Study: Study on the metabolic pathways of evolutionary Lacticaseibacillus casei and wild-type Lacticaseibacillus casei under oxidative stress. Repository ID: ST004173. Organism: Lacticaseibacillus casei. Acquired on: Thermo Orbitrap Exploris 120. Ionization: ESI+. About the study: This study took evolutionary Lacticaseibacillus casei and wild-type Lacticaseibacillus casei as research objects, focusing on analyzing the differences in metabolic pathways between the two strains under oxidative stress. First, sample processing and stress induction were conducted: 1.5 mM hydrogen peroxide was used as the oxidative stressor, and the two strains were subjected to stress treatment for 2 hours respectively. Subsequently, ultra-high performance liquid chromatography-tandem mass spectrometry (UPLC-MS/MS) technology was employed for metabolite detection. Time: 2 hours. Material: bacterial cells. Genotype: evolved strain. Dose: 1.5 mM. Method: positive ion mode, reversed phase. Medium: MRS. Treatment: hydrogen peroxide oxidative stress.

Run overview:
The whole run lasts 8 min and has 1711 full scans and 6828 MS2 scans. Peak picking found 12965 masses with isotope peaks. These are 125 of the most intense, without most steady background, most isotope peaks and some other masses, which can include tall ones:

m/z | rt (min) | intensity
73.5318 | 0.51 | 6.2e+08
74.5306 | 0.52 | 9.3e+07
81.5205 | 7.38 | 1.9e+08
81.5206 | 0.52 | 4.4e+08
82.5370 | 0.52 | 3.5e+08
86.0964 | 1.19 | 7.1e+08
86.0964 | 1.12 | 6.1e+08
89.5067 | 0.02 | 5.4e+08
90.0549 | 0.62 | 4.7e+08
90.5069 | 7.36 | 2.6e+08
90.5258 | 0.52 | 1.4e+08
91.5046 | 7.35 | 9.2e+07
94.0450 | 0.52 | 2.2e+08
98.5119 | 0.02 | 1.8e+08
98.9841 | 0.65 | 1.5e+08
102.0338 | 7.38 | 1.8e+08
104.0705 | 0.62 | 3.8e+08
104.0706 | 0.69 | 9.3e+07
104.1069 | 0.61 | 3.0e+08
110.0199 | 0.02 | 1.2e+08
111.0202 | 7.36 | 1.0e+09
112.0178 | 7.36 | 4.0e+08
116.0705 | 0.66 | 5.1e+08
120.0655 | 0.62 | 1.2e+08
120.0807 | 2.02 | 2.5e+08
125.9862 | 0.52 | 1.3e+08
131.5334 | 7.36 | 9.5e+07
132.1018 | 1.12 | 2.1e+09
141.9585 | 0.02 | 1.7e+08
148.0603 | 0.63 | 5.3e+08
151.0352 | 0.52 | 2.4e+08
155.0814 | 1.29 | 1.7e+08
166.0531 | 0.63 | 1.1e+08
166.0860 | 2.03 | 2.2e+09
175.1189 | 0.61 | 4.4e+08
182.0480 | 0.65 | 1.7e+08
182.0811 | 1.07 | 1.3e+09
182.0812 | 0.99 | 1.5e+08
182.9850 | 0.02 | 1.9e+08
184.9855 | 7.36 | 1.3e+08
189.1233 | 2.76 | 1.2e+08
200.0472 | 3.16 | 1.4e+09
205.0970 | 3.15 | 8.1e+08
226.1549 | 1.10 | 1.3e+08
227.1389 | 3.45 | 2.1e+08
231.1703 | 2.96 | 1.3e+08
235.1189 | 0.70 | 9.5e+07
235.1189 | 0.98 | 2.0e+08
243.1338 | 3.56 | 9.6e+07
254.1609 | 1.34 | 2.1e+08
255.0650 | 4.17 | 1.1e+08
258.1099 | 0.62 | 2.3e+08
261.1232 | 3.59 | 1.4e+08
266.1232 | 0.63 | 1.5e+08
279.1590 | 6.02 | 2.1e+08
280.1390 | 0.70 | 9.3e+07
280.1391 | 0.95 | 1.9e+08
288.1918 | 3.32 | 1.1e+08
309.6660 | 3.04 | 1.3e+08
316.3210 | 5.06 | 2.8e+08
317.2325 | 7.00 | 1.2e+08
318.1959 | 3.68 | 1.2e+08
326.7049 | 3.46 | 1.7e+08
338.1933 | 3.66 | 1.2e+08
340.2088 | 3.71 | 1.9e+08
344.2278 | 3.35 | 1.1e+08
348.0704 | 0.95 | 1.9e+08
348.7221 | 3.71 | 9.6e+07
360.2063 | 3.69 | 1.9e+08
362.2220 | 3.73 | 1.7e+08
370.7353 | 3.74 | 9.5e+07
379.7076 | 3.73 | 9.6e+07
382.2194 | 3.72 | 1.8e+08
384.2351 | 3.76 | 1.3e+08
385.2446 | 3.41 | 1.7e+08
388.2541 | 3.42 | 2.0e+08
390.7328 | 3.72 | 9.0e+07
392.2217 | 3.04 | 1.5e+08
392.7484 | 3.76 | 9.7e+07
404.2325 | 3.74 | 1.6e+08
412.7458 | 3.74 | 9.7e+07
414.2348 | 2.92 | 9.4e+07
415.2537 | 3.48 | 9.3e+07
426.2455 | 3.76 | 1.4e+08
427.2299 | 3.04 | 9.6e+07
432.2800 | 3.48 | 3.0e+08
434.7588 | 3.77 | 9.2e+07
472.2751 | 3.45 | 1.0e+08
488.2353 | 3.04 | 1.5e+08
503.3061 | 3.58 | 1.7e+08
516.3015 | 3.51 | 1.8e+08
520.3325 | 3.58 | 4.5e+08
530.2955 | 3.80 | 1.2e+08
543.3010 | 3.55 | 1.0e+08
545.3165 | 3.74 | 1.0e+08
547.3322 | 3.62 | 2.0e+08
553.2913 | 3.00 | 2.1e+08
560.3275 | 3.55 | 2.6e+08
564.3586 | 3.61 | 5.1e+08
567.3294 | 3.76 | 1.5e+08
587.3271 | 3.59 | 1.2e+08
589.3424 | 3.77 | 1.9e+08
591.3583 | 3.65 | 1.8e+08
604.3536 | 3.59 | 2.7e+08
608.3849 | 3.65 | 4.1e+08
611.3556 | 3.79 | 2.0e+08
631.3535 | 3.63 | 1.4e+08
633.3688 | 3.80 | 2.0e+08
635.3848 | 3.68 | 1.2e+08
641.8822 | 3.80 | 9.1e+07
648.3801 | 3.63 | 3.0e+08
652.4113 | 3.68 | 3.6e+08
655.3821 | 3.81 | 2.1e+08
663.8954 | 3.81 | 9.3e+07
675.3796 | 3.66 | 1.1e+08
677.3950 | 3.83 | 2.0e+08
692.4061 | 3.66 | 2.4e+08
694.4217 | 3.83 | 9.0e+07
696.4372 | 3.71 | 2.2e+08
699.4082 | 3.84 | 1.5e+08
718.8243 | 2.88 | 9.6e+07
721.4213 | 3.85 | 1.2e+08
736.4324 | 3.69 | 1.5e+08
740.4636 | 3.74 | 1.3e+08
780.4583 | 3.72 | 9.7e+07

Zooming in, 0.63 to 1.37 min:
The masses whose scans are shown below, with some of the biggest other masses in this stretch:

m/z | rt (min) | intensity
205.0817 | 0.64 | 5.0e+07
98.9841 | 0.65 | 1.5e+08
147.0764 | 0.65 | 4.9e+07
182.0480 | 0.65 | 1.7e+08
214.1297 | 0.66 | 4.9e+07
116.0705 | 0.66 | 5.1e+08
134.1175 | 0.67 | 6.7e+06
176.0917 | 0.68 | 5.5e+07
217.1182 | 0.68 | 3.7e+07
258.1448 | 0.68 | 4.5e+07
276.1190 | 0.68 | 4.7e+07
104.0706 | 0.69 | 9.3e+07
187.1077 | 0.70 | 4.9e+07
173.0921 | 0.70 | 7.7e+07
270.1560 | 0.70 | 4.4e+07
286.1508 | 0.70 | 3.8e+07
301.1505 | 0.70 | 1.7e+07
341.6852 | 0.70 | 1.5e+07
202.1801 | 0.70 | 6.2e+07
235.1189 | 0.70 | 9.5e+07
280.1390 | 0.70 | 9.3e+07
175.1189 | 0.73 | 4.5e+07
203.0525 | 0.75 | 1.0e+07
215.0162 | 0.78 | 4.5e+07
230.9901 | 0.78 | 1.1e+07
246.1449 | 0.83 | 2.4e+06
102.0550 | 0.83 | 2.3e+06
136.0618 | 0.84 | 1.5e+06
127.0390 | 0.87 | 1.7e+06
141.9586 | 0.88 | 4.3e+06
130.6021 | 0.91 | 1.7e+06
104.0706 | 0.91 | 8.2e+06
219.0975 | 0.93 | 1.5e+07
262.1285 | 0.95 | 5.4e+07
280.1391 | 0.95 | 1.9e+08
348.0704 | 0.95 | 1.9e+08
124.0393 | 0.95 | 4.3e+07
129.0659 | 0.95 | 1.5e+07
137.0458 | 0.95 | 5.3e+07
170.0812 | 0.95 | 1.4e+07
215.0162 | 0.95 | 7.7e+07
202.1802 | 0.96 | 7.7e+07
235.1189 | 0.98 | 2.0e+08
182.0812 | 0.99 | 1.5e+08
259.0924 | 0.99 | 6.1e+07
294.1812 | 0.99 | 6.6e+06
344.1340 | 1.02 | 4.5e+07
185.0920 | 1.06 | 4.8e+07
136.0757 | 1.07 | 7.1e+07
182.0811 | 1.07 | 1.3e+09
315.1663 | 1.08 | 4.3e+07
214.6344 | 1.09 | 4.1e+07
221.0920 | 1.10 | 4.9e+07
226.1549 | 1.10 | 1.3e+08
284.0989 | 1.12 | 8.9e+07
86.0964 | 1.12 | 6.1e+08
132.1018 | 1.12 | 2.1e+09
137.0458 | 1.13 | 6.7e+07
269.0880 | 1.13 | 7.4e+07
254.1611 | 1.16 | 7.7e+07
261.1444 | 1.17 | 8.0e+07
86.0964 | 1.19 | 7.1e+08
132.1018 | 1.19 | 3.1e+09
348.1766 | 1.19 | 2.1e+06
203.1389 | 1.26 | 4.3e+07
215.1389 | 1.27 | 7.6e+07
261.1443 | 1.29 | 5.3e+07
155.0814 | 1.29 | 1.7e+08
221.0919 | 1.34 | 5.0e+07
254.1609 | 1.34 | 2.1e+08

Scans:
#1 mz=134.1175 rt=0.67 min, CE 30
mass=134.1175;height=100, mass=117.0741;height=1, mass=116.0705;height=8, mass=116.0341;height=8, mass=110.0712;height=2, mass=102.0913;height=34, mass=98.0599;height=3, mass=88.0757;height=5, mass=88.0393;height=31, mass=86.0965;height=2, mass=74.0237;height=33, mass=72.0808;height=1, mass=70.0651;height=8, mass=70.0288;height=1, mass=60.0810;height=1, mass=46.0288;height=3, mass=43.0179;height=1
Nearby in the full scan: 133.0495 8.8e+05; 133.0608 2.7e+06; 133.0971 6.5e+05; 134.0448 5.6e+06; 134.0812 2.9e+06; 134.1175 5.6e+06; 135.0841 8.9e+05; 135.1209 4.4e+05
Tentative composition C6H16NO2+. The spectrum may be mixed.

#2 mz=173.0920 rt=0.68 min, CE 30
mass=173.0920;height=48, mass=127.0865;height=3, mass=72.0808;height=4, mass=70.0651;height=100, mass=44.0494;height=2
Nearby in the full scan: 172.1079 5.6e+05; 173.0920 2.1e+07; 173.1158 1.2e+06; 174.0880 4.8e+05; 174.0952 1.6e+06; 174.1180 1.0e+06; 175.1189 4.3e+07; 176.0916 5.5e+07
[M+H]+ of C7H12N2O3; a weak lead is H-pro-gly-oh, O=C(O)CNC(=O)C1CCCN1 or something close to it. (p = 0.62).
Assigned peaks: 173.0920 = precursor; 72.0808 = C4H10N+; 70.0651 = C4H8N+

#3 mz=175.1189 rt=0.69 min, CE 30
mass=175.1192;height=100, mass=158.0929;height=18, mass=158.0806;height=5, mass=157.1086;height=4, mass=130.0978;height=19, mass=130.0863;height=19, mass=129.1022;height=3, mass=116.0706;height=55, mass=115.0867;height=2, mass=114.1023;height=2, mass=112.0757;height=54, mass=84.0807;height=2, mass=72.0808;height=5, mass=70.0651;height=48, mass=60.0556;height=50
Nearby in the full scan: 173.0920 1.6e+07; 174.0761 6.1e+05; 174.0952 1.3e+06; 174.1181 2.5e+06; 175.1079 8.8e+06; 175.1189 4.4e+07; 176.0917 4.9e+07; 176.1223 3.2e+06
Formula C6H14N4O2, ion [M+H]+. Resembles Arginine (N=C(N)NCCCC(N)C(=O)O) but not peak for peak; possibly an isomer.
Assigned peaks: 175.1192 = precursor; 158.0929 = C6H12N3O2+ loss of NH3; 157.1086 = C6H13N4O+ loss of H2O; 130.0978 = C5H12N3O+ loss of CH3NO; 116.0706 = C5H10NO2+ loss of CH5N3; 115.0867 = C5H11N2O+ loss of CH4N2O; 114.1023 = C5H12N3+ loss of CH3NO2; 72.0808 = C4H10N+; 70.0651 = C4H8N+

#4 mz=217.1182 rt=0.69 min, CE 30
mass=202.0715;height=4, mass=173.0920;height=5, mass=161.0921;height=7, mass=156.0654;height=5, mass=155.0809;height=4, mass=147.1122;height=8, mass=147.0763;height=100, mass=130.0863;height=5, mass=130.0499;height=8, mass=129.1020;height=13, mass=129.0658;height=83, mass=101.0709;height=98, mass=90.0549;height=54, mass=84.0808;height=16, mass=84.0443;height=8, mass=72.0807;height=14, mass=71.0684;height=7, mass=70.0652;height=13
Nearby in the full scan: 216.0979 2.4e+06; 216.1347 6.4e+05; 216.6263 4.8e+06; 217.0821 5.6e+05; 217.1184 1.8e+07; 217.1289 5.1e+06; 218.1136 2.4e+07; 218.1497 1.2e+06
C9H17N2O4+; most likely C9H16N2O4 as [M+H]+. No structure assigned. (p = 0.98). Class: Carboxylic acids and derivatives.
Assigned peaks: 173.0920 = C7H13N2O3+ loss of C2H4O; 161.0921 = C6H13N2O3+ loss of C3H4O; 156.0654 = C7H10NO3+ loss of C2H7NO; 147.1122 = C6H15N2O2+ loss of C3H2O2; 147.0763 = C5H11N2O3+ loss of C4H6O; 130.0863 = C6H12NO2+ loss of C3H5NO2; 130.0499 = C5H8NO3+ loss of C4H9NO; 129.1020 = C6H13N2O+ loss of C3H4O3; 129.0658 = C5H9N2O2+ loss of C4H8O2; 101.0709 = C4H9N2O+; 90.0549 = C3H8NO2+; 84.0808 = C5H10N+; 84.0443 = C4H6NO+; 72.0807 = C4H10N+; 70.0652 = C4H8N+

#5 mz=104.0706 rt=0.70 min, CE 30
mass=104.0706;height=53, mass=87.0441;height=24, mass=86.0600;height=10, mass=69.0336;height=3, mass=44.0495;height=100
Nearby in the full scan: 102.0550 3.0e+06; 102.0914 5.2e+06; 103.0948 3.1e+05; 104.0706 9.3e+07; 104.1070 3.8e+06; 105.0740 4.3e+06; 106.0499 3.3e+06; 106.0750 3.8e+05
Ion formula C4H10NO2+; adduct and structure open. (p = 1.00).
Assigned peaks: 104.0706 = precursor; 87.0441 = C4H7O2+ loss of NH3; 86.0600 = C4H8NO+ loss of H2O; 44.0495 = C2H6N+ loss of C2H4O2

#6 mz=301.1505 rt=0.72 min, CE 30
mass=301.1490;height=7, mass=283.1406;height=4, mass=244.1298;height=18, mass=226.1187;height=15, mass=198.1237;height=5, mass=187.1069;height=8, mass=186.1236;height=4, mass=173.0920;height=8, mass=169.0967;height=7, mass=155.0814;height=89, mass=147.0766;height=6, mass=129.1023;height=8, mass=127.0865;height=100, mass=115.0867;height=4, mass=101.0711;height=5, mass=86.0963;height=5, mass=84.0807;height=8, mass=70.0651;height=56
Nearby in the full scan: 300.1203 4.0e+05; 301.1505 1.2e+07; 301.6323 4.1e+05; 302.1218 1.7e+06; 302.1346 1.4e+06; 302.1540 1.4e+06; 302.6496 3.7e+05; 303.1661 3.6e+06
C12H21N4O5+; most likely C12H20N4O5 as [M+H]+. No structure assigned. (p = 0.99). Class: Polypeptides.
Assigned peaks: 301.1490 = precursor; 244.1298 = C10H18N3O4+ loss of C2H3NO; 226.1187 = C10H16N3O3+ loss of C2H5NO2; 198.1237 = C9H16N3O2+; 187.1069 = C8H15N2O3+; 173.0920 = C7H13N2O3+; 169.0967 = C8H13N2O2+; 155.0814 = C7H11N2O2+; 147.0766 = C5H11N2O3+; 129.1023 = C6H13N2O+; 127.0865 = C6H11N2O+; 115.0867 = C5H11N2O+; 101.0711 = C4H9N2O+; 86.0963 = C5H12N+; 84.0807 = C5H10N+; 70.0651 = C4H8N+

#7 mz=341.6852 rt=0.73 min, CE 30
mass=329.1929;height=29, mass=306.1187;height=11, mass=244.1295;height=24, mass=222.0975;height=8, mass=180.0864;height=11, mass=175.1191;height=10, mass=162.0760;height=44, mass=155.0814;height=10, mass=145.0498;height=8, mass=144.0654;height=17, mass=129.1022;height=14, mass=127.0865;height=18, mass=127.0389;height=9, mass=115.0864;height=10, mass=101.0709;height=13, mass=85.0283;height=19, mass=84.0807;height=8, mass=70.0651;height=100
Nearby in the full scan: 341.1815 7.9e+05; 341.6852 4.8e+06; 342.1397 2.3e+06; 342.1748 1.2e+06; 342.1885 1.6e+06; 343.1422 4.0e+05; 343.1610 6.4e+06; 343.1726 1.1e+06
Low-mass fragments fit 129.1022 C6H13N2O+, 127.0865 C6H11N2O+, 127.0389 C6H7O3+, 115.0864 C5H11N2O+, 101.0709 C4H9N2O+, 85.0283 C4H5O2+, 84.0807 C5H10N+, 70.0651 C4H8N+. Often a marker: 70.0651 (proline immonium); isomers are possible. The spectrum may be mixed.

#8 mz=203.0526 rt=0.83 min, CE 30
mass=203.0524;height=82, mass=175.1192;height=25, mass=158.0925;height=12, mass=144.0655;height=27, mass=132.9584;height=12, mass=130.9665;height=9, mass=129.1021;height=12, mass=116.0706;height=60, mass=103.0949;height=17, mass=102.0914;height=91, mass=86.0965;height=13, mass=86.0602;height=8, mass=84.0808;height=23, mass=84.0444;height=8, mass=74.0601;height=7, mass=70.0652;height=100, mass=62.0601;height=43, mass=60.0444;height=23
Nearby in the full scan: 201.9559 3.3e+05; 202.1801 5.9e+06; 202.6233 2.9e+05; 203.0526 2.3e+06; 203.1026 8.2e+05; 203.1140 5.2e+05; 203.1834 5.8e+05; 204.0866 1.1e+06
Low-mass fragments fit 84.0444 C4H6NO+, 60.0444 C2H6NO+. The spectrum may be mixed.

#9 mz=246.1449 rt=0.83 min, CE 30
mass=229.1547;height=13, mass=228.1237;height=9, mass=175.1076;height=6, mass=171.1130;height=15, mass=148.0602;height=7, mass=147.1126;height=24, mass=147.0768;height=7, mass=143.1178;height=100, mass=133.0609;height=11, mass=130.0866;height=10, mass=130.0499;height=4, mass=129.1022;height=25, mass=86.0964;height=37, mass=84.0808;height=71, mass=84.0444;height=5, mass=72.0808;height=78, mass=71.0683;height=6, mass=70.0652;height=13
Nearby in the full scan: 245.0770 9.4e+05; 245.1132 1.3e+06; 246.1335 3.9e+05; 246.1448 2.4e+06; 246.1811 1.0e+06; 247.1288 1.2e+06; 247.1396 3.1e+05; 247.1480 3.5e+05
C10H20N3O4+; most likely C10H19N3O4 as [M+H]+. No structure assigned. This scan alone may not settle the call. (p = 0.92).
Assigned peaks: 175.1076 = C7H15N2O3+ loss of C3H5NO; 171.1130 = C8H15N2O2+ loss of C2H5NO2; 148.0602 = C5H10NO4+ loss of C5H10N2; 147.1126 = C6H15N2O2+ loss of C4H5NO2; 147.0768 = C5H11N2O3+ loss of C5H9NO; 143.1178 = C7H15N2O+; 133.0609 = C4H9N2O3+; 130.0866 = C6H12NO2+; 130.0499 = C5H8NO3+; 129.1022 = C6H13N2O+; 86.0964 = C5H12N+; 84.0808 = C5H10N+; 84.0444 = C4H6NO+; 72.0808 = C4H10N+; 70.0652 = C4H8N+

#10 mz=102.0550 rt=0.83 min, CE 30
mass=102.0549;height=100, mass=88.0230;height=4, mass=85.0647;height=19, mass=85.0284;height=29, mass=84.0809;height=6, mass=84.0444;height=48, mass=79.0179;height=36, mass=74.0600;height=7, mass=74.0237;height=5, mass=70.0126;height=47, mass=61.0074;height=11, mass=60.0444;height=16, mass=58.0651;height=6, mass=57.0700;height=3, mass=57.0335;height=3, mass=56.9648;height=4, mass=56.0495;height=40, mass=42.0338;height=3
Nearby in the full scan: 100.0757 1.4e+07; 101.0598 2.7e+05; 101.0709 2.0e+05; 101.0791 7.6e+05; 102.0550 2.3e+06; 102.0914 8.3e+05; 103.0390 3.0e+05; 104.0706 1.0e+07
C4H8NO2+; most likely C4H7NO2 as [M+H]+. No structure assigned. (p = 0.82).
Assigned peaks: 102.0549 = precursor; 85.0284 = C4H5O2+ loss of NH3; 84.0444 = C4H6NO+ loss of H2O; 74.0600 = C3H8NO+ loss of CO; 74.0237 = C2H4NO2+ loss of C2H4; 60.0444 = C2H6NO+ loss of C2H2O; 58.0651 = C3H8N+ loss of CO2; 57.0335 = C3H5O+ loss of CH3NO; 56.0495 = C3H6N+ loss of CH2O2; 42.0338 = C2H4N+ loss of C2H4O2
Structure candidates, most likely first: 4-aminooxolan-2-one, NC1COC(=O)C1 as [M+H]+ 5%; .gamma.-Amino-.beta.-hydroxybutyric acid, NCC(O)CC(=O)O as [M+H-H2O]+ 4%; Acetoacetamide, CC(=O)CC(N)=O as [M+H]+ 3%; something else 88%

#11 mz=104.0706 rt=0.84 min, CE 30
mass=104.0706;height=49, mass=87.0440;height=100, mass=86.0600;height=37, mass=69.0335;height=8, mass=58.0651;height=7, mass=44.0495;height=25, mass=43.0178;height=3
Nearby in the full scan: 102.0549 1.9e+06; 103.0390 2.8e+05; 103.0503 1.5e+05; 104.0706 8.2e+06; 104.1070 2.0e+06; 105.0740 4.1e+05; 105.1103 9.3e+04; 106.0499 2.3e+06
Likely gamma-Aminobutyric acid, NCCCC(=O)O (C4H9NO2, [M+H]+). (p = 0.73).
Assigned peaks: 104.0706 = precursor; 87.0440 = C4H7O2+ loss of NH3; 86.0600 = C4H8NO+ loss of H2O; 69.0335 = C4H5O+ loss of H2O + NH3; 58.0651 = C3H8N+ loss of CH2O2; 44.0495 = C2H6N+ loss of C2H4O2
Structure candidates for C4H9NO2 [M+H]+, most likely first: gamma-Aminobutyric acid, NCCCC(=O)O 73%; something else 27%

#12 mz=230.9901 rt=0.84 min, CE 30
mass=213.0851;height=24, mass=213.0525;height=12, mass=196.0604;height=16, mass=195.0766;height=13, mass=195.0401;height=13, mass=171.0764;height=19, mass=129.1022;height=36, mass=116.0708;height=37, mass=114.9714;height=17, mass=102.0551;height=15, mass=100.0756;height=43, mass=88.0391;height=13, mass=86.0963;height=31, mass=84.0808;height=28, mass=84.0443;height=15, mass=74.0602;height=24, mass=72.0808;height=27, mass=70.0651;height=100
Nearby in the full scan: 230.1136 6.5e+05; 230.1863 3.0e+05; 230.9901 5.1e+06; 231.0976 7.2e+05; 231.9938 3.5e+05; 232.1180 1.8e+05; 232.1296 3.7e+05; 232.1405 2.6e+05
No annotation.

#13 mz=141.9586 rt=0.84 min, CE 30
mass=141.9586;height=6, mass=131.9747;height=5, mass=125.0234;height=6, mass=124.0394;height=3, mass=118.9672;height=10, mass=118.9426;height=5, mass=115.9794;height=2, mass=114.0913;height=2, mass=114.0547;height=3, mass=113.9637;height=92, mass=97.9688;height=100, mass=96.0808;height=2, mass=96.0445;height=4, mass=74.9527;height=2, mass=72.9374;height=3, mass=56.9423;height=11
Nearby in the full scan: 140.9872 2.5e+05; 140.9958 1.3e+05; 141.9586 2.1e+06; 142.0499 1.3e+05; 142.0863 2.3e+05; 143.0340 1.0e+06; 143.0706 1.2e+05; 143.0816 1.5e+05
Reads as inorganic or metal-containing ion. (p = 0.80)

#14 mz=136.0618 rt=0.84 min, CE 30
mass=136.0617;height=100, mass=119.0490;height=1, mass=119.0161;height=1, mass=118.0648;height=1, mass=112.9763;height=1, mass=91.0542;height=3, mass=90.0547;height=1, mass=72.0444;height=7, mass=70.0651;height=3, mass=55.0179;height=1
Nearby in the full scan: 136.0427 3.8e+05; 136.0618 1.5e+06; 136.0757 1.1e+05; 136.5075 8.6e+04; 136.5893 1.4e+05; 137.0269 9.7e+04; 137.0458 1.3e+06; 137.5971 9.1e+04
Ion formula C5H6N5+; adduct and structure open. This scan alone may not settle the call.

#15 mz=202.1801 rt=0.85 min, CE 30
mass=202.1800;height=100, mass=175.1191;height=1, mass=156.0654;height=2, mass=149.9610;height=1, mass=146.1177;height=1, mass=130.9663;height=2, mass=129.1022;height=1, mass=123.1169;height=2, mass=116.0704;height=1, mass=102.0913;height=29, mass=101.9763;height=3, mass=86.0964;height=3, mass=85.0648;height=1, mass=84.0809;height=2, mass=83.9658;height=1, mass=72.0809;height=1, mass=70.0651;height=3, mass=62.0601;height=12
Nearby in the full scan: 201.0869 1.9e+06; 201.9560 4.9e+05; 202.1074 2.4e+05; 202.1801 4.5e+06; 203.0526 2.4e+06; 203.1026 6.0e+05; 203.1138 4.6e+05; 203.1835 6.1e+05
Likely 4-Hydroxy-1-(2-hydroxyethyl)-2,2,6,6-tetramethylpiperidine, CC1(C)CC(O)CC(C)(C)N1CCO (C11H23NO2, [M+H]+). (p = 0.74). Class: Piperidines.
Assigned peaks: 202.1800 = precursor; 146.1177 = C7H16NO2+ loss of C4H8; 123.1169 = C9H15+; 116.0704 = C5H10NO2+ loss of C6H14; 102.0913 = C5H12NO+; 86.0964 = C5H12N+; 85.0648 = C5H9O+; 84.0809 = C5H10N+ tetrahydropyridinium (piperidine type); 72.0809 = C4H10N+; 70.0651 = C4H8N+; 62.0601 = C2H8NO+
Structure candidates for C11H23NO2 [M+H]+, most likely first: 4-Hydroxy-1-(2-hydroxyethyl)-2,2,6,6-tetramethylpiperidine, CC1(C)CC(O)CC(C)(C)N1CCO 74%; 1-(2-hydroxyethyl)-2,2,5,6-tetramethylpiperidin-4-ol, CC1C(O)CC(C)(C)N(CCO)C1C 4%; 1-(2-hydroxyethyl)-2,2,5,5-tetramethylpiperidin-4-ol, CC1(C)CN(CCO)C(C)(C)CC1O 4%; something else 18%

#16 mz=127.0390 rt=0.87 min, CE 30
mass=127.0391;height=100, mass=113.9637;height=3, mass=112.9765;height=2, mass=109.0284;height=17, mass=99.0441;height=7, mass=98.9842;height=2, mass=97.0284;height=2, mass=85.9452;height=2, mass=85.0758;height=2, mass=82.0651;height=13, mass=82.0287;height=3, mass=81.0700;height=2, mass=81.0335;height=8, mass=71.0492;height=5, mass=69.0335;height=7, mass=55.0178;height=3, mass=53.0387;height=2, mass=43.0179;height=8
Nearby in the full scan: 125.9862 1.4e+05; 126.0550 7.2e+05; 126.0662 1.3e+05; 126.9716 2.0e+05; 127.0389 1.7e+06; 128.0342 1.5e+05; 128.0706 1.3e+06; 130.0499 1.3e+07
Precursor loses H2O to 109.0284, CO to 99.0441, CH2O to 97.0284, CH2O2 to 81.0335. Low-mass fragments fit 109.0284 C6H5O2+, 99.0441 C5H7O2+, 97.0284 C5H5O2+, 82.0287 C4H4NO+, 81.0335 C5H5O+, 71.0492 C4H7O+, 69.0335 C4H5O+, 55.0178 C3H3O+, 53.0387 C4H5+, 43.0179 C2H3O+.

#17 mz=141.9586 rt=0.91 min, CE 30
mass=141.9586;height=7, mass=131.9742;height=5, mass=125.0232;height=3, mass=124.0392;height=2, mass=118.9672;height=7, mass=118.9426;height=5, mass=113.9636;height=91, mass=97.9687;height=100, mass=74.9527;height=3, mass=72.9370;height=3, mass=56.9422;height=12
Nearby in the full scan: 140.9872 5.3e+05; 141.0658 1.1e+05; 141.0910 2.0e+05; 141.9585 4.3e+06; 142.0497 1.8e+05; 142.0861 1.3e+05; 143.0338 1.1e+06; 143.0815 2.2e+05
Reads as inorganic or metal-containing ion. (p = 0.80)

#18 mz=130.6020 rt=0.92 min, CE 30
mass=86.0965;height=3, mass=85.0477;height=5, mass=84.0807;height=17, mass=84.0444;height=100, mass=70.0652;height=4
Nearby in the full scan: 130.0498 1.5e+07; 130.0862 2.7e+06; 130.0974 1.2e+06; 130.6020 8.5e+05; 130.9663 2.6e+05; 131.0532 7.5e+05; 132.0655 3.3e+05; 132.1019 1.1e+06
No annotation. The spectrum may be mixed.

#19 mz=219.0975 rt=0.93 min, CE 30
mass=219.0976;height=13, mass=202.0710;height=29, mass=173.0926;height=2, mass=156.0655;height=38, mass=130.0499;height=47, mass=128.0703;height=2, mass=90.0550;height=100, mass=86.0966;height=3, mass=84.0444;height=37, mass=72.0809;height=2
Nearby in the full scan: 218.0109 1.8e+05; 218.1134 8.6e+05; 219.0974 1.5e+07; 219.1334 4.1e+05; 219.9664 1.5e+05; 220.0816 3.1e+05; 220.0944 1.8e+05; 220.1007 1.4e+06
Likely gamma-glutamyl-beta-alanine, NC(CCC(=O)NCCC(=O)O)C(=O)O (C8H14N2O5, [M+H]+). (p = 0.78). Class: Carboxylic acids and derivatives.
Assigned peaks: 219.0976 = precursor; 202.0710 = C8H12NO5+ loss of NH3; 156.0655 = C7H10NO3+ loss of CH5NO2; 130.0499 = C5H8NO3+ loss of C3H7NO2; 90.0550 = C3H8NO2+; 84.0444 = C4H6NO+
Structure candidates for C8H14N2O5 [M+H]+, most likely first: gamma-glutamyl-beta-alanine, NC(CCC(=O)NCCC(=O)O)C(=O)O 78%; CC(NC(=O)CCC(N)C(=O)O)C(=O)O 4%; something else 18%

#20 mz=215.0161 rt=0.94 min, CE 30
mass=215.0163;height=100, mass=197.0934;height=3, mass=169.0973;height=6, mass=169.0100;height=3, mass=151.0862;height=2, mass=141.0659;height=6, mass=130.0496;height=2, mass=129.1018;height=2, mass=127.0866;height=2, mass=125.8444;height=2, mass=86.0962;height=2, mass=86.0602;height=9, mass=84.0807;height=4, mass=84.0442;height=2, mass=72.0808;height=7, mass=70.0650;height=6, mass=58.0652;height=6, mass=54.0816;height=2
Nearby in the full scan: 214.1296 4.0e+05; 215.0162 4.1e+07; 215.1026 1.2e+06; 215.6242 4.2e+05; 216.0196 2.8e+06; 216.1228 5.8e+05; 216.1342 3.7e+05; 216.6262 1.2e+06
Precursor loses CH2O2 to 169.0100.

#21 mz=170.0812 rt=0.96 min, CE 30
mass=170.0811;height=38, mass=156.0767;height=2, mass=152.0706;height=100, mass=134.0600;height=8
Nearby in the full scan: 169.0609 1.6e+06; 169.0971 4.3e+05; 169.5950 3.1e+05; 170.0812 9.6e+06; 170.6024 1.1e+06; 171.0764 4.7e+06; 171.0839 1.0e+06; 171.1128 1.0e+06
Likely pyridoxine, Cc1ncc(CO)c(CO)c1O (C8H11NO3, [M+H]+). (p = 0.79). Class: Pyridines and derivatives.
Assigned peaks: 170.0811 = precursor; 152.0706 = C8H10NO2+ loss of H2O; 134.0600 = C8H8NO+ loss of 2 H2O
Structure candidates for C8H11NO3 [M+H]+, most likely first: pyridoxine, Cc1ncc(CO)c(CO)c1O 79%; something else 21%

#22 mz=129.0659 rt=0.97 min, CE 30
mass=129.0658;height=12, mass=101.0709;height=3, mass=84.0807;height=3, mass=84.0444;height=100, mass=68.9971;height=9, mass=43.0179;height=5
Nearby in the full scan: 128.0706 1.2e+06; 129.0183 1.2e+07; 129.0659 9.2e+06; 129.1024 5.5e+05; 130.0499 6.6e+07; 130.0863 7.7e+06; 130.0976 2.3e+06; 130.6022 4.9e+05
Likely Glutamine, NC(=O)CCC(N)C(=O)O (C5H10N2O3, [M+H-H2O]+). (p = 0.82) Class: Carboxylic acids and derivatives. The spectrum may be mixed.
Assigned peaks: 129.0658 = precursor; 84.0444 = C4H6NO+ loss of CH3NO; 68.9971 = C3HO2+ loss of C2H8N2; 43.0179 = C2H3O+ loss of C3H6N2O
Structure candidates for C5H10N2O3 [M+H-H2O]+, most likely first: Glutamine, NC(=O)CCC(N)C(=O)O 82%; something else 18%

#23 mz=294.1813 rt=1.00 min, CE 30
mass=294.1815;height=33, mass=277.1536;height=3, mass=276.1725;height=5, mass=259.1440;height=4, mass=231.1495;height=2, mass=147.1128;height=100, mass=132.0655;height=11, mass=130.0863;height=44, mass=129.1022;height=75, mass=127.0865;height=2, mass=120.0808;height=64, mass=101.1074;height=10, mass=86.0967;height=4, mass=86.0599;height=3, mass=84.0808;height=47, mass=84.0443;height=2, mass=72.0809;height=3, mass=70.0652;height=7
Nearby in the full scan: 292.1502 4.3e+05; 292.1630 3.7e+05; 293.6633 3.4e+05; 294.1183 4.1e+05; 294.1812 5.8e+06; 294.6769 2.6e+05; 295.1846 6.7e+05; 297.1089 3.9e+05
[M+H]+ of C15H23N3O3; probably phenylalanyllysine, NCCCCC(NC(=O)C(N)Cc1ccccc1)C(=O)O or a near isomer. (p = 0.73). Class: Carboxylic acids and derivatives.
Assigned peaks: 294.1815 = precursor; 259.1440 = C15H19N2O2+ loss of H2O + NH3; 147.1128 = C6H15N2O2+; 132.0655 = C5H10NO3+; 130.0863 = C6H12NO2+; 129.1022 = C6H13N2O+; 120.0808 = C8H10N+; 101.1074 = C5H13N2+; 86.0967 = C5H12N+; 84.0808 = C5H10N+; 70.0652 = C4H8N+

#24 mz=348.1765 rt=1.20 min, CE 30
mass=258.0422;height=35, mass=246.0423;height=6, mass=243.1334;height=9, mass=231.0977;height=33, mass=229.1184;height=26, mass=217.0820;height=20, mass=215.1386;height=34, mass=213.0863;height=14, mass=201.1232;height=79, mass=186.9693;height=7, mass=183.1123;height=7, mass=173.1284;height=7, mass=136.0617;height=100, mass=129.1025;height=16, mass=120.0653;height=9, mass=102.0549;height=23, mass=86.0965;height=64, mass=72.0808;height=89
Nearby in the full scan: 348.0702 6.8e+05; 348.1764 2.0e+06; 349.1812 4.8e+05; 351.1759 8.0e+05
C14H26N3O7+; most likely C14H25N3O7 as [M+H]+. No structure assigned. (p = 0.97). Class: Polypeptides.
Assigned peaks: 243.1334 = C11H19N2O4+; 231.0977 = C9H15N2O5+; 229.1184 = C10H17N2O4+; 217.0820 = C8H13N2O5+; 215.1386 = C10H19N2O3+; 213.0863 = C9H13N2O4+; 201.1232 = C9H17N2O3+; 183.1123 = C9H15N2O2+; 173.1284 = C8H17N2O2+; 129.1025 = C6H13N2O+; 120.0653 = C4H10NO3+; 102.0549 = C4H8NO2+; 86.0965 = C5H12N+; 72.0808 = C4H10N+

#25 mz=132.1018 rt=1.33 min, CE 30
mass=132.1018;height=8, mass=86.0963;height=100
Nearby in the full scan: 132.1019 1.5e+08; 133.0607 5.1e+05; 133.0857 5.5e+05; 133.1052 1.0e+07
Ion formula C6H14NO2+; adduct and structure open. Possibly formed in the source. (p = 1.00).
Assigned peaks: 132.1018 = precursor; 86.0963 = C5H12N+ loss of CH2O2

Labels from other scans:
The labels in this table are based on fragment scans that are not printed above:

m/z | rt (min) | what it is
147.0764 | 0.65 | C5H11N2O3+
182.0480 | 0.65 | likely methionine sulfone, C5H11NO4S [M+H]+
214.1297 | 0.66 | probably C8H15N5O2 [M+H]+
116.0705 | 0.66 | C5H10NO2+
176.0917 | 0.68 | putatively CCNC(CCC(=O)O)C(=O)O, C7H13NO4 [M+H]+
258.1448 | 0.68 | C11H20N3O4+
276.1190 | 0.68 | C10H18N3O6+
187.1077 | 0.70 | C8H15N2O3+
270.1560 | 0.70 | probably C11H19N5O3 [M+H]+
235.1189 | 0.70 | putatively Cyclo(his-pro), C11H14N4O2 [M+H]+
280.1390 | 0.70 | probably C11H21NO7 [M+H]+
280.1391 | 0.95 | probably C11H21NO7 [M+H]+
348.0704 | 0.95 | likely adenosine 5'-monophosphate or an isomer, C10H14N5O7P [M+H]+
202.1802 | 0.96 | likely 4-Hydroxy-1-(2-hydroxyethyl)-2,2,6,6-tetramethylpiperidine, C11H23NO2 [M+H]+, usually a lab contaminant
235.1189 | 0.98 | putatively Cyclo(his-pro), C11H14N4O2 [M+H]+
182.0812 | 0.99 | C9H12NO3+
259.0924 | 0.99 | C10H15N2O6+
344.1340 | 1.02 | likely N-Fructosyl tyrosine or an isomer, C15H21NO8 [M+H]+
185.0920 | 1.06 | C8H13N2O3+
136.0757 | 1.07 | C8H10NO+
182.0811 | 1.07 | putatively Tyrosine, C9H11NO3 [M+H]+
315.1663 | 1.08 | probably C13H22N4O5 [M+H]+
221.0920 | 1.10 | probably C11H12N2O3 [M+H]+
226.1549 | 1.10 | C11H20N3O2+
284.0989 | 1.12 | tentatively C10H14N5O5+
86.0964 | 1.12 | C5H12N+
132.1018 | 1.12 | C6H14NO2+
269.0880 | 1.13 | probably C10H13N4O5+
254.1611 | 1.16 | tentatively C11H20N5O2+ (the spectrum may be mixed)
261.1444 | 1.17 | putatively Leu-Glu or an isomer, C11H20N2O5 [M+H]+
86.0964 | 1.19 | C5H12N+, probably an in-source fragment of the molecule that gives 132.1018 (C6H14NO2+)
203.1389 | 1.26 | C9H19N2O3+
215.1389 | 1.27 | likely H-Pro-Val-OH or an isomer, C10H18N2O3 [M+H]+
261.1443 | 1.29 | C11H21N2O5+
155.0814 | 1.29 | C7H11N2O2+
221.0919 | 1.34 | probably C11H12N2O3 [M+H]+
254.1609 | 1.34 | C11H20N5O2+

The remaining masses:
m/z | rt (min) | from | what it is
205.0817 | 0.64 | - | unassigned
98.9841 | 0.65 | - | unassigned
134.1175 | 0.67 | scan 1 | tentatively C6H16NO2+ (the spectrum may be mixed)
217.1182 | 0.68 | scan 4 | probably C9H16N2O4 [M+H]+
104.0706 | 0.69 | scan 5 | C4H10NO2+
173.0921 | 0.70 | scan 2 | tentatively H-pro-gly-oh or an isomer, C7H12N2O3 [M+H]+
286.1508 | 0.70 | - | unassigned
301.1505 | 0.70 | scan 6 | probably C12H20N4O5 [M+H]+
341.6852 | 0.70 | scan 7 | unassigned
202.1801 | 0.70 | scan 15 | likely 4-Hydroxy-1-(2-hydroxyethyl)-2,2,6,6-tetramethylpiperidine, C11H23NO2 [M+H]+, usually a lab contaminant
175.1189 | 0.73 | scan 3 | tentatively Arginine or an isomer, C6H14N4O2 [M+H]+
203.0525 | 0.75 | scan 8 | unassigned
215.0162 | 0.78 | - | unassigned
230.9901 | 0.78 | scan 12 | unassigned
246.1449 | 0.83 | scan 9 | probably C10H19N3O4 [M+H]+
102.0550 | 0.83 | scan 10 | probably C4H7NO2 [M+H]+
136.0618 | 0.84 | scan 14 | probably C5H6N5+
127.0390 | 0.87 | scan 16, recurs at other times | unassigned (perhaps background, or a peak's tail)
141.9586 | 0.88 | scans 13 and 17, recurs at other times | probably an inorganic or metal-containing ion (perhaps background, or a peak's tail)
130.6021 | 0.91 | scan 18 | unassigned
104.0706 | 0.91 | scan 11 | likely gamma-Aminobutyric acid, C4H9NO2 [M+H]+
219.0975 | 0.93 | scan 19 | likely gamma-glutamyl-beta-alanine, C8H14N2O5 [M+H]+
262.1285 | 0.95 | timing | probably [M+H-H2O]+ of the molecule that gives 280.1391 (C11H21NO7)
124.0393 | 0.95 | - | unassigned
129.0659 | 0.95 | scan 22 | likely Glutamine, C5H10N2O3 [M+H-H2O]+ (the spectrum may be mixed)
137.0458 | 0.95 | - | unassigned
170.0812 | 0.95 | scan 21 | likely pyridoxine, C8H11NO3 [M+H]+
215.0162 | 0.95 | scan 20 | unassigned
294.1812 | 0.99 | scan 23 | likely phenylalanyllysine or an isomer, C15H23N3O3 [M+H]+
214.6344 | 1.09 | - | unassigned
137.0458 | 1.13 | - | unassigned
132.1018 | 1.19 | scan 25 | C6H14NO2+
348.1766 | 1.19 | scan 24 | probably C14H25N3O7 [M+H]+

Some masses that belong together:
- At 0.95 min, 2 masses probably come from one molecule, C11H21NO7: 280.1391 [M+H]+ and 262.1285 [M+H-H2O]+.